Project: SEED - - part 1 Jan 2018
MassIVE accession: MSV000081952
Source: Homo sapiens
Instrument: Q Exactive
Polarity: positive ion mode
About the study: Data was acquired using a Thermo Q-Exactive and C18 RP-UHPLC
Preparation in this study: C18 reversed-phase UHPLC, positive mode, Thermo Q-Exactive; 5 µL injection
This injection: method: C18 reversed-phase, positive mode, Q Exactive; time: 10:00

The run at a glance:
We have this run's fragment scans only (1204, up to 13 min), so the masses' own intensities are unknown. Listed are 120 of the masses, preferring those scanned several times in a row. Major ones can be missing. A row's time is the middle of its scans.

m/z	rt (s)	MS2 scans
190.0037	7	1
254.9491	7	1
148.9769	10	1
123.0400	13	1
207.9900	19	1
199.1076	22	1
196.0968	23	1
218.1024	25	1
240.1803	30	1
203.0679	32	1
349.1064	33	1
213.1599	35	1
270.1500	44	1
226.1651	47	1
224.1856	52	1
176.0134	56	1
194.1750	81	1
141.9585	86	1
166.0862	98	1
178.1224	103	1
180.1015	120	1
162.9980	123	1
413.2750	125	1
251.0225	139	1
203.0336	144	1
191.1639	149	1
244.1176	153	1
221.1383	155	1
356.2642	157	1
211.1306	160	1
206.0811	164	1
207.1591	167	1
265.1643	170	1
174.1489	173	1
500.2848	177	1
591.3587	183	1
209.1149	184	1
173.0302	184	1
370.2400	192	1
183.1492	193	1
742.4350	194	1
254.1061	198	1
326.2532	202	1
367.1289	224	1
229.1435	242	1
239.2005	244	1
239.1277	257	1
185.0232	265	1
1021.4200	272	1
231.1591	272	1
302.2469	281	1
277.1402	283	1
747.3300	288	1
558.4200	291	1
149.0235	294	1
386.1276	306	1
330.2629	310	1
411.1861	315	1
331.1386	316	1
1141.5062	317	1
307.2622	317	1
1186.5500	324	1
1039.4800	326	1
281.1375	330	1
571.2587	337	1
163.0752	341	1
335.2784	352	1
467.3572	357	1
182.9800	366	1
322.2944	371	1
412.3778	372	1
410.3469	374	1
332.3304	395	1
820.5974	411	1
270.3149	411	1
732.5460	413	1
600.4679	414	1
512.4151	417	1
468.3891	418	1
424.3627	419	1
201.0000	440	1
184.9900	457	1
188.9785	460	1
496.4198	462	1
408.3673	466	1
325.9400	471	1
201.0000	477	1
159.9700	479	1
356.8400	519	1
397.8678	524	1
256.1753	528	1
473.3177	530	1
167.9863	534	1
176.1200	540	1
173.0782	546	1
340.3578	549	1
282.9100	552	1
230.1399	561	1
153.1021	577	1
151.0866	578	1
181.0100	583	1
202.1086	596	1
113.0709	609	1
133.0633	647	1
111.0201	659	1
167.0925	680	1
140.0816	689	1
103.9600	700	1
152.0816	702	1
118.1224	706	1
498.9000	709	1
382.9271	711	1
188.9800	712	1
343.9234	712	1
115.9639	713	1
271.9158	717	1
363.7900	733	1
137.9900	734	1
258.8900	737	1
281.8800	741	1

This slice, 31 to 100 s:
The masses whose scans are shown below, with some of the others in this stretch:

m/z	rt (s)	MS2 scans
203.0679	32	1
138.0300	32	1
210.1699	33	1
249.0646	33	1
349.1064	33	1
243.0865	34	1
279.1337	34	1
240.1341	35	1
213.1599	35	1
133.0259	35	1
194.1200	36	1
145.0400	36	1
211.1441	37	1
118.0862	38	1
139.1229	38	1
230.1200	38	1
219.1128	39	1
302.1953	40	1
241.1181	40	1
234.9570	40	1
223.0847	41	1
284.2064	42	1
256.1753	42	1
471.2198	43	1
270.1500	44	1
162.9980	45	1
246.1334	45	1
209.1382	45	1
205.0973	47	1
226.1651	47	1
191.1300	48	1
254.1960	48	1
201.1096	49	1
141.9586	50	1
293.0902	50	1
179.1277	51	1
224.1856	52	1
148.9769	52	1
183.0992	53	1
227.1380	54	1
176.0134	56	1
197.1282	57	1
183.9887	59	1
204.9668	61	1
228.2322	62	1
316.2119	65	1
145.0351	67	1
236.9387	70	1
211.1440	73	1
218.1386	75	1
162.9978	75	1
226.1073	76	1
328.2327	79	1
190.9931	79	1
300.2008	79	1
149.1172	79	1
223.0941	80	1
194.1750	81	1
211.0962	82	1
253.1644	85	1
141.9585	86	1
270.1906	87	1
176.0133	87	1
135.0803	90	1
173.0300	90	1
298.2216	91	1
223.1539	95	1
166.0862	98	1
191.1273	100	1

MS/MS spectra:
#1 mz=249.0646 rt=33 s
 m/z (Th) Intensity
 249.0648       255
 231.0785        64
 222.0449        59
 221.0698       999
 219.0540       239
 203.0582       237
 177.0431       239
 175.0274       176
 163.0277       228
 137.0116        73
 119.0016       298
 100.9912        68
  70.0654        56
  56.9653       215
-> Reads as calcium adduct ion (CaC8H17O6+). Estimated probability 0.88.

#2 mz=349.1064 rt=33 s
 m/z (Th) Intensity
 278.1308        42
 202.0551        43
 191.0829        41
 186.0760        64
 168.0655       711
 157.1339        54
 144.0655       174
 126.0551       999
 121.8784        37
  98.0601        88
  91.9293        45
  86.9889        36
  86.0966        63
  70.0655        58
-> Low-mass fragments fit 168.0655 C8H10NO3+, 157.1339 C8H17N2O+, 144.0655 C6H10NO3+, 126.0551 C6H8NO2+, 98.0601 C5H8NO+, 86.0966 C5H12N+, 70.0655 C4H8N+. Ranked ion formulas (unconfirmed): C13H21N2O7S+ 0.46.

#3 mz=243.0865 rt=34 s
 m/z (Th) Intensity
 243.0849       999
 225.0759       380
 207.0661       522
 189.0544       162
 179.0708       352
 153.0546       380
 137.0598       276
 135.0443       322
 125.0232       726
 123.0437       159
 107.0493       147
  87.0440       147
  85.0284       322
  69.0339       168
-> Level 4: C11H14O6 | [M+H]+.
Fragment ions:
  m/z 243.0849 C11H15O6+ (precursor)
  m/z 225.0759 C11H13O5+ (loss of H2O)
  m/z 207.0661 C11H11O4+ (loss of 2 H2O)
  m/z 189.0544 C11H9O3+ (loss of 3 H2O)
  m/z 179.0708 C10H11O3+ (loss of CH2O2 + H2O)
  m/z 153.0546 C8H9O3+ (loss of C3H6O3)
  m/z 137.0598 C8H9O2+ (loss of C3H6O4)
  m/z 135.0443 C8H7O2+ (loss of C3H8O4)
  m/z 125.0232 C6H5O3+ (loss of C5H10O3)
  m/z 123.0437 C7H7O2+ (loss of C4H8O4)
  m/z 107.0493 C7H7O+ (loss of C4H8O5)
  m/z 87.0440 C4H7O2+ (loss of C7H8O4)
  m/z 85.0284 C4H5O2+ (loss of C7H10O4)
  m/z 69.0339 C4H5O+ (loss of C7H10O5)

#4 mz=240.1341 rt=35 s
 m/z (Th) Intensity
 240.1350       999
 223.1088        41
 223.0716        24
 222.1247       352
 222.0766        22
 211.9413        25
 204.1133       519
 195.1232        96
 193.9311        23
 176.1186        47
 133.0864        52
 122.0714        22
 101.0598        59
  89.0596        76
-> Likely formula C11H17N3O3 ([M+H]+, ion C11H18N3O3+). Estimated probability 0.92.
Fragment ions:
  m/z 240.1350 C11H18N3O3+ (precursor)
  m/z 222.1247 C11H16N3O2+ (loss of H2O)
  m/z 204.1133 C11H14N3O+ (loss of 2 H2O)
  m/z 176.1186 C10H14N3+ (loss of CH2O2 + H2O)
  m/z 122.0714 C6H8N3+ (loss of C5H10O3)
  m/z 101.0598 C5H9O2+ (loss of C6H9N3O)

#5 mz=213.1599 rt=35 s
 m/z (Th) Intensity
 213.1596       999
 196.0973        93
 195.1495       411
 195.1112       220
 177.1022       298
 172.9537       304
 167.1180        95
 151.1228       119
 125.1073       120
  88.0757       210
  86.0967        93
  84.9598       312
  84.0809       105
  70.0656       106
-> Ion formula probably C11H21N2O2+. Estimated probability 0.80.
Fragment ions:
  m/z 213.1596 C11H21N2O2+ (precursor)
  m/z 195.1495 C11H19N2O+ (loss of H2O)
  m/z 167.1180 C9H15N2O+ (loss of C2H6O)
  m/z 151.1228 C9H15N2+ (loss of C2H6O2)
  m/z 125.1073 C7H13N2+ (loss of C4H8O2)
  m/z 88.0757 C4H10NO+ (loss of C7H11NO)
  m/z 86.0967 C5H12N+ (loss of C6H9NO2)
  m/z 84.0809 C5H10N+ (loss of C6H11NO2)
  m/z 70.0656 C4H8N+ (loss of C7H13NO2)

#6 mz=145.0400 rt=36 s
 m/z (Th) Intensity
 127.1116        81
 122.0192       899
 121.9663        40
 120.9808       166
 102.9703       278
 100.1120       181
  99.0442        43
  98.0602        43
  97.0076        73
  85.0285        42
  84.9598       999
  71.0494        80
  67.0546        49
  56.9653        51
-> Low-mass fragments fit 71.0494 C4H7O+.

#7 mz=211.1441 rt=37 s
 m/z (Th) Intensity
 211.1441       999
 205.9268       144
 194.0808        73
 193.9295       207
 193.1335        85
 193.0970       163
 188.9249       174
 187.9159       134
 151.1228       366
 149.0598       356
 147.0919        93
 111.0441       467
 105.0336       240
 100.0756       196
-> The ion is C11H19N2O2+. Estimated probability 0.93.
Fragment ions:
  m/z 211.1441 C11H19N2O2+ (precursor)
  m/z 193.1335 C11H17N2O+ (loss of H2O)
  m/z 151.1228 C9H15N2+ (loss of C2H4O2)
  m/z 147.0919 C9H11N2+
  m/z 111.0441 C6H7O2+ (loss of C5H12N2)
  m/z 105.0336 C7H5O+
  m/z 100.0756 C5H10NO+ (loss of C6H9NO)

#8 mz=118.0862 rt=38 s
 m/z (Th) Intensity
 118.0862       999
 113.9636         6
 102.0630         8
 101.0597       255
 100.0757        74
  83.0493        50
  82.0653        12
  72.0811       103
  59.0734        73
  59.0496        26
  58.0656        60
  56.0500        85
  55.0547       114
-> Tentative: 5-aminopentanoate (C5H11NO2, [M+H]+), NCCCCC(=O)O, or a close isomer. Alternative with the same formula: 3-Amino-2,2-dimethylpropanoic acid (CC(C)(CN)C(=O)O).
Fragment ions:
  m/z 118.0862 C5H12NO2+ (precursor)
  m/z 101.0597 C5H9O2+ (loss of NH3)
  m/z 100.0757 C5H10NO+ (loss of H2O)
  m/z 83.0493 C5H7O+ (loss of H2O + NH3)
  m/z 82.0653 C5H8N+ (loss of 2 H2O)
  m/z 72.0811 C4H10N+ (loss of CH2O2)
  m/z 59.0496 C3H7O+ (loss of C2H5NO)
  m/z 58.0656 C3H8N+ (loss of C2H4O2)
  m/z 56.0500 C3H6N+ (loss of C2H6O2)
  m/z 55.0547 C4H7+ (loss of CH5NO2)

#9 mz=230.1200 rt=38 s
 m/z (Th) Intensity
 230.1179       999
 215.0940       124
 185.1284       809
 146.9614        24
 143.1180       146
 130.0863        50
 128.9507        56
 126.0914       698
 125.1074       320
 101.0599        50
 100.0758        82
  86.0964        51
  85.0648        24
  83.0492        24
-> Low-mass fragments fit 130.0863 C6H12NO2+, 126.0914 C7H12NO+, 101.0599 C5H9O2+, 100.0758 C5H10NO+, 86.0964 C5H12N+.

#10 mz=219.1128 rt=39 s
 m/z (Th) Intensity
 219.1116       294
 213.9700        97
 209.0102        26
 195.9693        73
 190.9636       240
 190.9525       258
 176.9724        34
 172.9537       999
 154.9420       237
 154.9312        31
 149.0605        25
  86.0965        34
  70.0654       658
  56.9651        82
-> Ion formula probably C12H15N2O2+. This ion alone may not settle the call. Much of the strong signal is not assigned to this ion.

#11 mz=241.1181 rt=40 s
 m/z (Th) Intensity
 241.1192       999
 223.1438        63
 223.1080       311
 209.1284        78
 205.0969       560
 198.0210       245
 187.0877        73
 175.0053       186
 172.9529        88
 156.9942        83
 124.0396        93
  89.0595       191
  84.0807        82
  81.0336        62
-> Ion formula probably C11H17N2O4+. Estimated probability 0.74.
Fragment ions:
  m/z 241.1192 C11H17N2O4+ (precursor)
  m/z 223.1080 C11H15N2O3+ (loss of H2O)
  m/z 205.0969 C11H13N2O2+ (loss of 2 H2O)
  m/z 124.0396 C6H6NO2+ (loss of C5H11NO2)
  m/z 89.0595 C4H9O2+ (loss of C7H8N2O2)
  m/z 84.0807 C5H10N+ (loss of C6H7NO4)
  m/z 81.0336 C5H5O+ (loss of C6H12N2O3)

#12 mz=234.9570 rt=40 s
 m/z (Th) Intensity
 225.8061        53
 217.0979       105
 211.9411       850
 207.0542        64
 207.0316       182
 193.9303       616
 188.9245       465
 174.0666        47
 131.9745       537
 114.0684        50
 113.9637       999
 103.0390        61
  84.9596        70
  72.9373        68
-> Reads as inorganic or metal-containing ion. Estimated probability 0.80.

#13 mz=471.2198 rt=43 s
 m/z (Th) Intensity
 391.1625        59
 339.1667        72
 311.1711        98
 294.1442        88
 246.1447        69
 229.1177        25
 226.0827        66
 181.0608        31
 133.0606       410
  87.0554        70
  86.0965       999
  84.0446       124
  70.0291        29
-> Likely formula C19H30N6O8 ([M+H]+, ion C19H31N6O8+). Estimated probability 0.99. Likely class: Polypeptides.
Fragment ions:
  m/z 391.1625 C18H23N4O6+
  m/z 339.1667 C15H23N4O5+ (loss of C4H8N2O3)
  m/z 311.1711 C14H23N4O4+ (loss of C5H8N2O4)
  m/z 294.1442 C14H20N3O4+ (loss of C5H11N3O4)
  m/z 246.1447 C10H20N3O4+
  m/z 226.0827 C9H12N3O4+
  m/z 133.0606 C4H9N2O3+
  m/z 87.0554 C3H7N2O+
  m/z 86.0965 C5H12N+
  m/z 84.0446 C4H6NO+
Ranked candidates for C19H30N6O8 [M+H]+:
  CC(C)CC(NC(=O)C(CC(N)=O)NC(=O)C1CCC(=O)N1)C(=O)NC(CC(N)=O)C(=O)O (in silico): 20%
  something else: 80%

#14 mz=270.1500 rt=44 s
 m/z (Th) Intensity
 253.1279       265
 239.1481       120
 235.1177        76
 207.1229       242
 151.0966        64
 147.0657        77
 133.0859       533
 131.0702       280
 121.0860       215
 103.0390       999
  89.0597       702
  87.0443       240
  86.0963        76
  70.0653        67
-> Low-mass fragments fit 151.0966 C6H15O4+, 133.0859 C6H13O3+, 121.0860 C5H13O3+, 89.0597 C4H9O2+, 87.0443 C4H7O2+, 86.0963 C5H12N+, 70.0653 C4H8N+. Commonly read as 133.0859 (polyethylene glycol unit), 89.0597 (polyethylene glycol unit), though other structures fit.

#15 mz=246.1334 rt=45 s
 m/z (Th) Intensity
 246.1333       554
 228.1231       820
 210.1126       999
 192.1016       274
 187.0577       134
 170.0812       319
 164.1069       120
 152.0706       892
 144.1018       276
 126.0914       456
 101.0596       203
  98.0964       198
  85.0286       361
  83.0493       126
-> Likely formula C11H19NO5 ([M+H]+, ion C11H20NO5+). Estimated probability 0.71.
Fragment ions:
  m/z 246.1333 C11H20NO5+ (precursor)
  m/z 228.1231 C11H18NO4+ (loss of H2O)
  m/z 210.1126 C11H16NO3+ (loss of 2 H2O)
  m/z 192.1016 C11H14NO2+ (loss of 3 H2O)
  m/z 170.0812 C8H12NO3+ (loss of C3H8O2)
  m/z 164.1069 C10H14NO+
  m/z 152.0706 C8H10NO2+
  m/z 144.1018 C7H14NO2+ (loss of C4H6O3)
  m/z 126.0914 C7H12NO+ (loss of C4H8O4)
  m/z 101.0596 C5H9O2+ (loss of C6H11NO3)
  m/z 98.0964 C6H12N+ (loss of C5H8O5)
  m/z 85.0286 C4H5O2+ (loss of C7H15NO3)
  m/z 83.0493 C5H7O+ (loss of C6H13NO4)

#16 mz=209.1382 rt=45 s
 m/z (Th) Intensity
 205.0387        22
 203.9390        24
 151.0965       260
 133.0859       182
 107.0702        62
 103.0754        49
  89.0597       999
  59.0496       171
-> The ion is C9H21O5+. Estimated probability 1.00. Likely class: Organooxygen compounds.
Fragment ions:
  m/z 151.0965 C6H15O4+ (loss of C3H6O)
  m/z 133.0859 C6H13O3+ (loss of C3H8O2)
  m/z 107.0702 C4H11O3+ (loss of C5H10O2)
  m/z 103.0754 C5H11O2+ (loss of C4H10O3)
  m/z 89.0597 C4H9O2+ (loss of C5H12O3)
  m/z 59.0496 C3H7O+ (loss of C6H14O4)

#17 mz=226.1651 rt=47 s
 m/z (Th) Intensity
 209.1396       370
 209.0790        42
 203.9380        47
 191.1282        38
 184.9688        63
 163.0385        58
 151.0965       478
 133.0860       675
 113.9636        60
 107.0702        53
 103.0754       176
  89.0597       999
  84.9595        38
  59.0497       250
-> Likely formula C9H20O5 ([M+NH4]+, ion C9H24NO5+). Estimated probability 0.98. Likely class: Organooxygen compounds.
Fragment ions:
  m/z 151.0965 C6H15O4+ (loss of C3H9NO)
  m/z 133.0860 C6H13O3+
  m/z 107.0702 C4H11O3+ (loss of C5H13NO2)
  m/z 103.0754 C5H11O2+
  m/z 89.0597 C4H9O2+
  m/z 59.0497 C3H7O+
Ranked candidates for C9H20O5 [M+NH4]+:
  COCCOCCOCCOCCO: 45%
  3-[2-[2-(2-hydroxyethoxy)ethoxy]ethoxy]propan-1-ol, OCCCOCCOCCOCCO (in silico): 5%
  1-[2-[2-(2-hydroxyethoxy)ethoxy]ethoxy]propan-2-ol, CC(O)COCCOCCOCCO (in silico): 3%
  something else: 47%

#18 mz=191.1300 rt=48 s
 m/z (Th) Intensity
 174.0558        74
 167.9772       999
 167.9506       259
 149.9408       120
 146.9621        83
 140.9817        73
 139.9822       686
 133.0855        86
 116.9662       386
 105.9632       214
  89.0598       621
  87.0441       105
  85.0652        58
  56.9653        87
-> Low-mass fragments fit 85.0652 C5H9O+.

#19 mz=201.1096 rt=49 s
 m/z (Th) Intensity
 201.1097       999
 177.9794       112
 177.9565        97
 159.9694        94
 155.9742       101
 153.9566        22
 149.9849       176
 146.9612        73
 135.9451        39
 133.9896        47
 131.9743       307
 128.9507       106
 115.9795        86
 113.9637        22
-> The ion is C8H18NaO4+. This ion alone may not settle the call.

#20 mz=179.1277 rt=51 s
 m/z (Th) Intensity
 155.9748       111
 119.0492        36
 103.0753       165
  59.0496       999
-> Likely formula C8H18O4 ([M+H]+, ion C8H19O4+). Estimated probability 0.99.
Fragment ions:
  m/z 103.0753 C5H11O2+ (loss of C3H8O2)
  m/z 59.0496 C3H7O+ (loss of C5H12O3)

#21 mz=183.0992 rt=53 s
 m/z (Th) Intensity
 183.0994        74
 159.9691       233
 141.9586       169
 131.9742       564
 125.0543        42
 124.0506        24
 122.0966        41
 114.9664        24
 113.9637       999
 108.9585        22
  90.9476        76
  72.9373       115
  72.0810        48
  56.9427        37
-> Reads as inorganic or metal-containing ion. Estimated probability 0.80.

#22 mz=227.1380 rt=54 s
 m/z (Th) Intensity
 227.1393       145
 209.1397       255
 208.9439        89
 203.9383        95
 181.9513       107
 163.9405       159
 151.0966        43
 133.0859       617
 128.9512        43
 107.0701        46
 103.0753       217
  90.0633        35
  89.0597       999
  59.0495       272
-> Low-mass fragments fit 133.0859 C6H13O3+, 103.0753 C5H11O2+, 89.0597 C4H9O2+, 59.0495 C3H7O+. Commonly read as 133.0859 (polyethylene glycol unit), 89.0597 (polyethylene glycol unit), though other structures fit.

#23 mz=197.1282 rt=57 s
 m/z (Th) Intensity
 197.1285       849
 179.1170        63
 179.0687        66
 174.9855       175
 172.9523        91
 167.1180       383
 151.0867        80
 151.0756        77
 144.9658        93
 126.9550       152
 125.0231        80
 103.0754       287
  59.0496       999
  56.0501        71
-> Ion formula probably C10H17N2O2+. Estimated probability 0.87.
Fragment ions:
  m/z 197.1285 C10H17N2O2+ (precursor)
  m/z 179.1170 C10H15N2O+ (loss of H2O)
  m/z 167.1180 C9H15N2O+ (loss of CH2O)
  m/z 151.0867 C8H11N2O+ (loss of C2H6O)
  m/z 151.0756 C9H11O2+ (loss of CH6N2)
  m/z 103.0754 C5H11O2+ (loss of C5H6N2)
  m/z 59.0496 C3H7O+ (loss of C7H10N2O)
  m/z 56.0501 C3H6N+ (loss of C7H11NO2)

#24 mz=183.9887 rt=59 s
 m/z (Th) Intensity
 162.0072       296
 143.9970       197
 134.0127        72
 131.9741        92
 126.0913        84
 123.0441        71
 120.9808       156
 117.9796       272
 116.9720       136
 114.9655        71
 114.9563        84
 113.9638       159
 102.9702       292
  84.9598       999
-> Reads as inorganic or metal-containing ion. Estimated probability 0.80.

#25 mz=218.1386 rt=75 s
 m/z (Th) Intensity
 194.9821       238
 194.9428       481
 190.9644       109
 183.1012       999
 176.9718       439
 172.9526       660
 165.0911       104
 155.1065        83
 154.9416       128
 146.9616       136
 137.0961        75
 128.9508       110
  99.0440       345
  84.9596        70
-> The ion is C10H20NO4+. This scan alone may not settle the call. Much of the strong signal is not assigned to this ion.

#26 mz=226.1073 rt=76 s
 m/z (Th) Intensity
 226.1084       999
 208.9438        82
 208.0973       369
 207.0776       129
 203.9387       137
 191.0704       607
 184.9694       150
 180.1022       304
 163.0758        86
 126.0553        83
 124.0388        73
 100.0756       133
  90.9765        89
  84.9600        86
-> The ion is C11H16NO4+. Estimated probability 0.99.
Fragment ions:
  m/z 226.1084 C11H16NO4+ (precursor)
  m/z 208.0973 C11H14NO3+ (loss of H2O)
  m/z 191.0704 C11H11O3+ (loss of H2O + NH3)
  m/z 180.1022 C10H14NO2+ (loss of CH2O2)
  m/z 163.0758 C10H11O2+ (loss of CH5NO2)
  m/z 126.0553 C6H8NO2+ (loss of C5H8O2)
  m/z 124.0388 C6H6NO2+ (loss of C5H10O2)
  m/z 100.0756 C5H10NO+ (loss of C6H6O3)

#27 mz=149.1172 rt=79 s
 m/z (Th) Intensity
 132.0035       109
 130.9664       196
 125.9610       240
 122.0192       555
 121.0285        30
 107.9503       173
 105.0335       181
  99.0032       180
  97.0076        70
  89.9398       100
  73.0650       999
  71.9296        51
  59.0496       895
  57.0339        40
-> Likely formula C7H16O3 ([M+H]+, ion C7H17O3+). Estimated probability 0.94. Likely class: Organooxygen compounds.
Fragment ions:
  m/z 73.0650 C4H9O+ (loss of C3H8O2)
  m/z 59.0496 C3H7O+ (loss of C4H10O2)
  m/z 57.0339 C3H5O+

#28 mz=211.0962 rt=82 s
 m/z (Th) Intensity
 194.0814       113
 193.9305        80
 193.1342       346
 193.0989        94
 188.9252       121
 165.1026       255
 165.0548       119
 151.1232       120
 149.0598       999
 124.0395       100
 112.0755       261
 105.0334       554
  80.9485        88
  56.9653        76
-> Likely formula C11H14O4 ([M+H]+, ion C11H15O4+). Estimated probability 0.87.
Fragment ions:
  m/z 165.0548 C9H9O3+ (loss of C2H6O)
  m/z 149.0598 C9H9O2+ (loss of C2H6O2)
  m/z 105.0334 C7H5O+ (loss of C4H10O3)
Ranked candidates for C11H14O4 [M+H]+:
  2-(2-Hydroxyethoxy)ethyl benzoate, O=C(OCCOCCO)c1ccccc1: 39%
  something else: 61%

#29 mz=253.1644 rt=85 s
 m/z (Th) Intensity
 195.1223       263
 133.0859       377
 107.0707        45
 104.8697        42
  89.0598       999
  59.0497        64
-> Likely formula C11H24O6 ([M+H]+, ion C11H25O6+). Estimated probability 1.00. Likely class: Organooxygen compounds.
Fragment ions:
  m/z 195.1223 C8H19O5+ (loss of C3H6O)
  m/z 133.0859 C6H13O3+ (loss of C5H12O3)
  m/z 107.0707 C4H11O3+ (loss of C7H14O3)
  m/z 89.0598 C4H9O2+ (loss of C7H16O4)
  m/z 59.0497 C3H7O+ (loss of C8H18O5)
Ranked candidates for C11H24O6 [M+H]+:
  CC(CO)OCCOCCOCCOCCO (in silico): 11%
  something else: 89%

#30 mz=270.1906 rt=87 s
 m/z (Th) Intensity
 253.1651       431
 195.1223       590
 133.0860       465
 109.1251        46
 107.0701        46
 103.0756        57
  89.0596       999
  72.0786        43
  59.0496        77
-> Elutes with scan 29, and the two masses fit one molecule, C11H24O6, as [M+H]+ there and [M+NH4]+ here. So this ion is probably C11H28NO6+.
Fragment ions:
  m/z 253.1651 C11H25O6+ (loss of NH3)
  m/z 195.1223 C8H19O5+ (loss of C3H9NO)
  m/z 133.0860 C6H13O3+
  m/z 107.0701 C4H11O3+ (loss of C7H17NO3)
  m/z 103.0756 C5H11O2+
  m/z 89.0596 C4H9O2+
  m/z 59.0496 C3H7O+
Ranked candidates for C11H24O6 [M+NH4]+:
  CC(CO)OCCOCCOCCOCCO (in silico): 10%
  CC(O)COCCOCCOCCOCCO: 10%
  2,5,8,11,14-Pentaoxahexadecan-16-ol, COCCOCCOCCOCCOCCO: 7%
  something else: 73%

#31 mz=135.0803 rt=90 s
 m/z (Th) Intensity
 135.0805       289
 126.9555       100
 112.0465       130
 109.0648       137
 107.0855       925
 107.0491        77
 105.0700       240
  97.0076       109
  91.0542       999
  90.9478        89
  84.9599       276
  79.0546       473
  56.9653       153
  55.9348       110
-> Likely formula C9H10O ([M+H]+, ion C9H11O+). Estimated probability 0.91. Likely class: Benzene and substituted derivatives.
Fragment ions:
  m/z 135.0805 C9H11O+ (precursor)
  m/z 109.0648 C7H9O+ (loss of C2H2)
  m/z 107.0855 C8H11+ (loss of CO)
  m/z 107.0491 C7H7O+ (loss of C2H4)
  m/z 105.0700 C8H9+ (loss of CH2O)
  m/z 91.0542 C7H7+ (loss of C2H4O)
  m/z 79.0546 C6H7+ (loss of C3H4O)
Ranked candidates for C9H10O [M+H]+:
  3,4-Dimethylbenzaldehyde, Cc1ccc(C=O)cc1C: 10%
  2,4-Dimethylbenzaldehyde, Cc1ccc(C=O)c(C)c1: 10%
  something else: 80%

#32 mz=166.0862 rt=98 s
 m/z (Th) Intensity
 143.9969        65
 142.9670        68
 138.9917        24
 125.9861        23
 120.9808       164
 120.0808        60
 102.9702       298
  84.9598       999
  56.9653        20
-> The ion is C9H12NO2+. Much of the strong signal is not assigned to this ion.

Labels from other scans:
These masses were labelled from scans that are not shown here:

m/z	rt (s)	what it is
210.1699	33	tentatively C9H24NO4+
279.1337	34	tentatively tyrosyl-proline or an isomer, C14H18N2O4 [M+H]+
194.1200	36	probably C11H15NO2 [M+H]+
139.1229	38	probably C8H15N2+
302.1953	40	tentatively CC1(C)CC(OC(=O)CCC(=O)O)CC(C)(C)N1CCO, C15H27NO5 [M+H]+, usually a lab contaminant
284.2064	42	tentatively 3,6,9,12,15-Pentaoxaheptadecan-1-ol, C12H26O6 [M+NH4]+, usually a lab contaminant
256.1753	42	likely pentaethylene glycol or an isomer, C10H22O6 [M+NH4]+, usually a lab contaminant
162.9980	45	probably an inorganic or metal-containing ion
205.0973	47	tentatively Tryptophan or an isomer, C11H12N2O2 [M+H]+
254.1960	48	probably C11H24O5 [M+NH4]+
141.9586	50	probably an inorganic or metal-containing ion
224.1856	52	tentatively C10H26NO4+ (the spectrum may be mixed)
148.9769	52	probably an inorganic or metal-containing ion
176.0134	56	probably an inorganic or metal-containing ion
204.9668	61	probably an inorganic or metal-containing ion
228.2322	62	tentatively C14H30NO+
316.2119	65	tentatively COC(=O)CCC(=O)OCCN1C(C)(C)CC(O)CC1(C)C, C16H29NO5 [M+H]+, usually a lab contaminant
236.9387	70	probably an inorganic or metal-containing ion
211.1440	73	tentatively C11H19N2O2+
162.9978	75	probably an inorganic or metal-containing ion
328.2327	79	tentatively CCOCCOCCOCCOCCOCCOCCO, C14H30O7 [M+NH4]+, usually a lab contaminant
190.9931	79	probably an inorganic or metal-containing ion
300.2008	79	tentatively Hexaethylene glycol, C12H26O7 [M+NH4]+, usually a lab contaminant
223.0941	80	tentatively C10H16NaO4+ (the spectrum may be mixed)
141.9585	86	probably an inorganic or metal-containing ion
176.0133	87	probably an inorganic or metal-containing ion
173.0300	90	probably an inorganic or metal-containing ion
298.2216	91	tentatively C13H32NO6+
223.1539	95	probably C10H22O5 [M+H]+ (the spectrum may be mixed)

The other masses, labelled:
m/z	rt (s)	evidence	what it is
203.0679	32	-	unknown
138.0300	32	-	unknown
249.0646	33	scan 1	probably a calcium adduct ion
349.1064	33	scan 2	unknown
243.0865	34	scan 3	probably C11H14O6 [M+H]+
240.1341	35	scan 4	probably C11H17N3O3 [M+H]+
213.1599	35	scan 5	tentatively C11H21N2O2+
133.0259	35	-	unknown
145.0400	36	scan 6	unknown
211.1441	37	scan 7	C11H19N2O2+
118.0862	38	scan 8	tentatively 5-aminopentanoate or an isomer, C5H11NO2 [M+H]+
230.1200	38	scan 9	unknown
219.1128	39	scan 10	tentatively C12H15N2O2+ (the spectrum may be mixed)
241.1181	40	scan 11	tentatively C11H17N2O4+
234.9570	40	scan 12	probably an inorganic or metal-containing ion
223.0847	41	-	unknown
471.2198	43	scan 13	probably C19H30N6O8 [M+H]+
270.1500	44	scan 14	unknown
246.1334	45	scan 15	probably C11H19NO5 [M+H]+
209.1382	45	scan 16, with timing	probably [M+H]+ of the molecule that gives 226.1651 (C9H20O5)
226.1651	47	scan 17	probably C9H20O5 [M+NH4]+
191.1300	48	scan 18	unknown
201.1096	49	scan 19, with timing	probably [M+Na]+ of the molecule that gives 179.1277 (C8H18O4)
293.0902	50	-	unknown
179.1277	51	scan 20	probably C8H18O4 [M+H]+
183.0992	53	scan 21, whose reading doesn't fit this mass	unknown
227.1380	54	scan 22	unknown
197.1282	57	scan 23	tentatively C10H17N2O2+
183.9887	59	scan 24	probably an inorganic or metal-containing ion
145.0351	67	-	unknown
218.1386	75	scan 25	probably C10H20NO4+ (the spectrum may be mixed)
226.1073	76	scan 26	C11H16NO4+
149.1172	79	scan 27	probably C7H16O3 [M+H]+
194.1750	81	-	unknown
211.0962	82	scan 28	probably C11H14O4 [M+H]+
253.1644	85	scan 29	probably C11H24O6 [M+H]+
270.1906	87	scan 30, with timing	probably [M+NH4]+ of the molecule that gives 253.1644 (C11H24O6)
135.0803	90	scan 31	probably C9H10O [M+H]+
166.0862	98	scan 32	probably C9H12NO2+ (the spectrum may be mixed)
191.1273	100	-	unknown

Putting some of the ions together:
- At 47 s, 2 masses probably come from one molecule, C9H20O5: 226.1651 [M+NH4]+ and 209.1382 [M+H]+.
- At 51 s, 2 masses probably come from one molecule, C8H18O4: 179.1277 [M+H]+ and 201.1096 [M+Na]+.
- At 85 s, 2 masses probably come from one molecule, C11H24O6: 253.1644 [M+H]+ and 270.1906 [M+NH4]+.